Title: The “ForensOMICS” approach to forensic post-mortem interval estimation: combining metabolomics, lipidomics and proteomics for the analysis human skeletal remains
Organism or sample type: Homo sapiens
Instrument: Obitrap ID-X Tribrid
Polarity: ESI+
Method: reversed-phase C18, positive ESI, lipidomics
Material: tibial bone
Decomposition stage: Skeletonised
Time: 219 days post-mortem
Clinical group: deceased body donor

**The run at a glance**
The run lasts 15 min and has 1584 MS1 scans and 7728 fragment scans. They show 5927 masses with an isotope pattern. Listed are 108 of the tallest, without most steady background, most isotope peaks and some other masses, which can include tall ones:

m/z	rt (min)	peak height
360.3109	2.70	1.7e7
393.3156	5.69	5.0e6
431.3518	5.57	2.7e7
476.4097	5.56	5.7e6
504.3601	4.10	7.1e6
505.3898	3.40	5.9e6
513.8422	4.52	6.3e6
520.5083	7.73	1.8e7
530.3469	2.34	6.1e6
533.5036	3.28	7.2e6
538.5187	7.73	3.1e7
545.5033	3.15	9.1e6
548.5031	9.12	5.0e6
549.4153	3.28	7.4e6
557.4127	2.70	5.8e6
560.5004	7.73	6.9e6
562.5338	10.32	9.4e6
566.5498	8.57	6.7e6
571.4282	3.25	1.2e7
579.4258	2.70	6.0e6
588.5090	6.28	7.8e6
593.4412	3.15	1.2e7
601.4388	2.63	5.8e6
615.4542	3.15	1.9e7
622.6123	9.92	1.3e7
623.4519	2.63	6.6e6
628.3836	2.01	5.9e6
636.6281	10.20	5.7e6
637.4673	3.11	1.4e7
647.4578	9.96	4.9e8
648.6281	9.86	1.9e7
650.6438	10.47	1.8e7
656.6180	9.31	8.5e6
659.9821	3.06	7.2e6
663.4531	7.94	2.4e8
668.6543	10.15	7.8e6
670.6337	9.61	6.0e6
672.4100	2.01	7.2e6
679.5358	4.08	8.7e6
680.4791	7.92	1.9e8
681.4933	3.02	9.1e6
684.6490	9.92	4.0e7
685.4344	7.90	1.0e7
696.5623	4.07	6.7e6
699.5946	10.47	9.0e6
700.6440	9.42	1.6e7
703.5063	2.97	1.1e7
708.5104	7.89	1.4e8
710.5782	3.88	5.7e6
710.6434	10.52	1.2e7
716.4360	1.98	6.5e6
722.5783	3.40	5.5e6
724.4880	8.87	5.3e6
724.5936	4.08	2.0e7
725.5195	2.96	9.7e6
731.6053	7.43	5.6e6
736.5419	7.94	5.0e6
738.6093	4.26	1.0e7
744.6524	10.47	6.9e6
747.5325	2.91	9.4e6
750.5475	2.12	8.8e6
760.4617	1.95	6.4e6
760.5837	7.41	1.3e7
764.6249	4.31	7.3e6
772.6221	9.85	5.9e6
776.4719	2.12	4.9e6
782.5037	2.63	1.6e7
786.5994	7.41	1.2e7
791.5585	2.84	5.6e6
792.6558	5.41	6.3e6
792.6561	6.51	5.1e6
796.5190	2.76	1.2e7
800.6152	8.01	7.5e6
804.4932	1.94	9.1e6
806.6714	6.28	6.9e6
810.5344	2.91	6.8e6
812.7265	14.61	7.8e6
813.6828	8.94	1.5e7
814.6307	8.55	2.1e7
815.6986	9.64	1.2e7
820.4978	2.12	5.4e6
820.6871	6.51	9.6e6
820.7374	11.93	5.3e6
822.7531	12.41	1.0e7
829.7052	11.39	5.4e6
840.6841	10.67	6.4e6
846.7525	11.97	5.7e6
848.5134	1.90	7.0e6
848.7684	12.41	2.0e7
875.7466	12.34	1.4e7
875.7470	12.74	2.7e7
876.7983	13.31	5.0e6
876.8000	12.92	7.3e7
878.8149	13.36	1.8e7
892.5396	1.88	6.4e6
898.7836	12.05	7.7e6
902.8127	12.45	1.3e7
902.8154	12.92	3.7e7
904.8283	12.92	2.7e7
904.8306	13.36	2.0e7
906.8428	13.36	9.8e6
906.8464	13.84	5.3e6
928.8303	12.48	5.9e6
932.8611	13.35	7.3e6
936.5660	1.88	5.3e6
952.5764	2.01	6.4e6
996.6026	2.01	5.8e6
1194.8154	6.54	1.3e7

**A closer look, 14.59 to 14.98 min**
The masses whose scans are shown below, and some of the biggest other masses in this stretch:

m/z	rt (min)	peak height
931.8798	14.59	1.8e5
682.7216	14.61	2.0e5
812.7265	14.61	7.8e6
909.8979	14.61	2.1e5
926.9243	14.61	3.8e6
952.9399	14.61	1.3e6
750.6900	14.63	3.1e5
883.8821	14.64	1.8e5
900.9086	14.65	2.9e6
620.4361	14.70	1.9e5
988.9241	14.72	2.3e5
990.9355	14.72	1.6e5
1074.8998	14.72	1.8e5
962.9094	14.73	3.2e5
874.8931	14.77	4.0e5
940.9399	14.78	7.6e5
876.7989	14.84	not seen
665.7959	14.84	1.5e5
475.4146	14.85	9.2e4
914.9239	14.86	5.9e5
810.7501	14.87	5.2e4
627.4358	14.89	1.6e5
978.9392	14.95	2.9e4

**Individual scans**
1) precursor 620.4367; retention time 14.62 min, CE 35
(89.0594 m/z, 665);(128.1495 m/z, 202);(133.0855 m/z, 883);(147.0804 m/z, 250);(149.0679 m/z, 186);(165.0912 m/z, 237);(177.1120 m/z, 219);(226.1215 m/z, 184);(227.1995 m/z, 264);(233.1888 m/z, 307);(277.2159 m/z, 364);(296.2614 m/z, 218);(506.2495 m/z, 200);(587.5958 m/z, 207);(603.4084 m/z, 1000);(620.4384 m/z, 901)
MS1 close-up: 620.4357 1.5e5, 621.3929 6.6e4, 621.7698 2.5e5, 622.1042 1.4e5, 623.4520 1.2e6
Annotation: Likely formula C32H58O10 ([M+NH4]+, ion C32H62NO10+).
Annotated peaks: 620.4384: C32H62NO10+ (precursor) | 603.4084: C32H59O10+ (loss of NH3) | 277.2159: C18H29O2+ | 233.1888: C16H25O+ | 227.1995: C14H27O2+ | 226.1215: C15H16NO+ | 177.1120: C8H17O4+ | 165.0912: C10H13O2+ | 147.0804: C10H11O+ | 89.0594: C4H9O2+
Possible structures for C32H58O10 [M+NH4]+ (probability): Igepal CA, CC(C)(C)CC(C)(C)c1ccc(OCCOCCOCCOCCOCCOCCOCCOCCOCCO)cc1, p=0.29 | CCCCCCCCc1ccc(OCCOCCOCCOCCOCCOCCOCCOCCOCCO)cc1, p=0.17 | CCCCCCCCc1ccccc1OCCOCCOCCOCCOCCOCCOCCOCCOCCO, p=0.03 | other, p=0.51

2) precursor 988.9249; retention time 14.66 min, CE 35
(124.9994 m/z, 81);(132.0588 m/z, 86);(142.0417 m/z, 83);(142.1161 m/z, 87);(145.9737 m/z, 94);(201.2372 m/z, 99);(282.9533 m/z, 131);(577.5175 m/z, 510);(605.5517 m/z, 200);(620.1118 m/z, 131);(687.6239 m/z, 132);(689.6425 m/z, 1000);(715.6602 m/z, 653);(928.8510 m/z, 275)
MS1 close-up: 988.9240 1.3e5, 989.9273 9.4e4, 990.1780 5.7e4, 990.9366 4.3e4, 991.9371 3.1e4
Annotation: Lipid: TG 60:2 (C63H118O6, [M+NH4]+).
Annotated peaks: 715.6602: C47H87O4+ | 689.6425: C45H85O4+ | 687.6239: C45H83O4+ | 577.5175: C37H69O4+

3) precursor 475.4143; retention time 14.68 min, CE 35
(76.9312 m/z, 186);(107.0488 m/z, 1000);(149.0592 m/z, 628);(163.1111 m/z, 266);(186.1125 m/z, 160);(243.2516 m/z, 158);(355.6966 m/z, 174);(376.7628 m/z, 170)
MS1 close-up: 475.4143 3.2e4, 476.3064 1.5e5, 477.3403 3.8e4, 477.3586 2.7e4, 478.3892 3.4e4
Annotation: Likely formula C31H54O3 ([M+H]+, ion C31H55O3+). Likely class: Fatty Acyls.
Annotated peaks: 163.1111: C11H15O+ | 149.0592: C9H9O2+ | 107.0488: C7H7O+
Possible structures for C31H54O3 [M+H]+ (probability): octadecyl 3-(3-tert-butyl-4-hydroxyphenyl)propanoate, CCCCCCCCCCCCCCCCCCOC(=O)CCc1ccc(O)c(C(C)(C)C)c1, p=0.52 | tetradecyl 3-(3,5-ditert-butyl-4-hydroxyphenyl)propanoate, CCCCCCCCCCCCCCOC(=O)CCc1cc(C(C)(C)C)c(O)c(C(C)(C)C)c1, p=0.04 | other, p=0.44

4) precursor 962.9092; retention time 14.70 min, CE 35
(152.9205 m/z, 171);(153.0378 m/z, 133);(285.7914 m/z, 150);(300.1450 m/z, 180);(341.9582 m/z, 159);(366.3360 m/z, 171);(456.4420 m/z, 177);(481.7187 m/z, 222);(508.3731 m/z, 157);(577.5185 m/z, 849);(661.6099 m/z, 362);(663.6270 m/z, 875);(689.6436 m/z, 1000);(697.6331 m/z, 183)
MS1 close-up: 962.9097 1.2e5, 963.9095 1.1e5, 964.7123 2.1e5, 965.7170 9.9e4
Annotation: [M+NH4]+ of TG 58:1, C61H116O6 (rule-based lipid annotation).
Annotated peaks: 697.6331: C43H85O6+ | 689.6436: C45H85O4+ | 663.6270: C43H83O4+ | 661.6099: C43H81O4+ | 577.5185: C37H69O4+ | 366.3360: C23H44NO2+

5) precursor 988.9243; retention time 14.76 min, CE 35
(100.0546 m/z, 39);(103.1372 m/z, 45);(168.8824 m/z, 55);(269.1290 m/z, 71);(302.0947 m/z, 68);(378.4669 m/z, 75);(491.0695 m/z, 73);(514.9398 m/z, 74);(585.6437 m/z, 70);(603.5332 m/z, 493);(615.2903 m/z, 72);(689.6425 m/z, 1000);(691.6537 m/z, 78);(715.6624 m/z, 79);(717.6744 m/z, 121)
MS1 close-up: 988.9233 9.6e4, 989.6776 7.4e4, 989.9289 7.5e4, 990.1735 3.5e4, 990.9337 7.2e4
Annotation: Lipid: TG 60:2 (C63H118O6, [M+NH4]+).
Annotated peaks: 717.6744: C47H89O4+ | 689.6425: C45H85O4+ | 603.5332: C39H71O4+

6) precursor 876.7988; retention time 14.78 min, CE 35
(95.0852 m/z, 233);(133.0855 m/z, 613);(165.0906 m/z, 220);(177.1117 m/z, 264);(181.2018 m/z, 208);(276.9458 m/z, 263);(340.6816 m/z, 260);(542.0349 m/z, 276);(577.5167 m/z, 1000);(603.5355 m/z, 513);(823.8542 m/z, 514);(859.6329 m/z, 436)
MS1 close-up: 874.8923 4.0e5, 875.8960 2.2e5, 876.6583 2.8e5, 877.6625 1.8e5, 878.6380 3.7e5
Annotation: [M+NH4]+ of TG 52:2, C55H102O6 (rule-based lipid annotation).
Annotated peaks: 577.5167: C37H69O4+ | 165.0906: C10H13O2+ | 95.0852: C7H11+

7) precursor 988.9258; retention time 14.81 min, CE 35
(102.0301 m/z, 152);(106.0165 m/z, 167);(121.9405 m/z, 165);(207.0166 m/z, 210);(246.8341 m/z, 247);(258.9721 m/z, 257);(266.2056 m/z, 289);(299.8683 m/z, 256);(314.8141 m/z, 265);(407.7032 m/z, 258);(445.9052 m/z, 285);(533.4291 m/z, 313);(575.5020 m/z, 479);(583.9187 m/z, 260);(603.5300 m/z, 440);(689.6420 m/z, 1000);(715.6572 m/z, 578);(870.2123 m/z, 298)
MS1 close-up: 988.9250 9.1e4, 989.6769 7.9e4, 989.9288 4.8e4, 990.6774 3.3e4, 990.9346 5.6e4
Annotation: Lipid: TG 60:2 (C63H118O6, [M+NH4]+).
Annotated peaks: 715.6572: C47H87O4+ | 689.6420: C45H85O4+ | 575.5020: C37H67O4+

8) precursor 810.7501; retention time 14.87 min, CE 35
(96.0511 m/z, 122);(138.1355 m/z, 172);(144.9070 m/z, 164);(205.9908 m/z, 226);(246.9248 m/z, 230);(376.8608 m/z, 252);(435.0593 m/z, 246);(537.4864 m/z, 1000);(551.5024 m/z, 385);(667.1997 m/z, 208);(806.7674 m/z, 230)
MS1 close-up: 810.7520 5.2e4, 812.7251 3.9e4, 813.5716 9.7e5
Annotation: triacylglycerol; TG 47:0; C50H96O6; [M+NH4]+.
Annotated peaks: 551.5024: C35H67O4+ | 537.4864: C34H65O4+

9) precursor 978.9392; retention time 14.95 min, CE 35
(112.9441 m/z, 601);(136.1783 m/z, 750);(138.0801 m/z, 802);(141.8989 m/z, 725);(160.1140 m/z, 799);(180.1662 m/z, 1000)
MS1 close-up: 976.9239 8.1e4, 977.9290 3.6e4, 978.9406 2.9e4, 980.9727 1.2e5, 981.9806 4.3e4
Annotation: Ion formula probably C62H124NO6+. Much of the strong signal is not assigned to this ion.

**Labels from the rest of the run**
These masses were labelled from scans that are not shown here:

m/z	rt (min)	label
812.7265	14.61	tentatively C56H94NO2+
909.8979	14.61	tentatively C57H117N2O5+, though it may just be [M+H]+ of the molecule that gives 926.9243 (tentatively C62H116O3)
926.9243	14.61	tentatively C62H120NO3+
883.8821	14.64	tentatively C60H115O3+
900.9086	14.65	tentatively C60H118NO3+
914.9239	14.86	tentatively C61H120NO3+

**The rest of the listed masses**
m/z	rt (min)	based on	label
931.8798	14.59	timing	probably [M+Na]+ of the molecule that gives 926.9243 (tentatively C62H116O3)
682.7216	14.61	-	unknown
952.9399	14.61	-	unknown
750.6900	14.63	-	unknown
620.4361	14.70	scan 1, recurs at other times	probably C32H58O10 [M+NH4]+ (perhaps background, or a peak's tail)
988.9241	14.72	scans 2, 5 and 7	TG 60:2, C63H118O6 [M+NH4]+
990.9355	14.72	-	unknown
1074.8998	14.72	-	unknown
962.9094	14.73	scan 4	TG 58:1, C61H116O6 [M+NH4]+
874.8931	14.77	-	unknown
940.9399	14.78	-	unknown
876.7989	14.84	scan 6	TG 52:2, C55H102O6 [M+NH4]+ (not in the survey scan, so doubtful)
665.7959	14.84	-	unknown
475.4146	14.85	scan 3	probably C31H54O3 [M+H]+
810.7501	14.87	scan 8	TG 47:0, C50H96O6 [M+NH4]+
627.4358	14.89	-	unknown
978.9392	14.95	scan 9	tentatively C62H124NO6+ (the spectrum may be mixed)

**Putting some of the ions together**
- At 14.61 min, 2 masses probably come from one molecule, C62H116O3: 926.9243 [M+NH4]+ and 931.8798 [M+Na]+.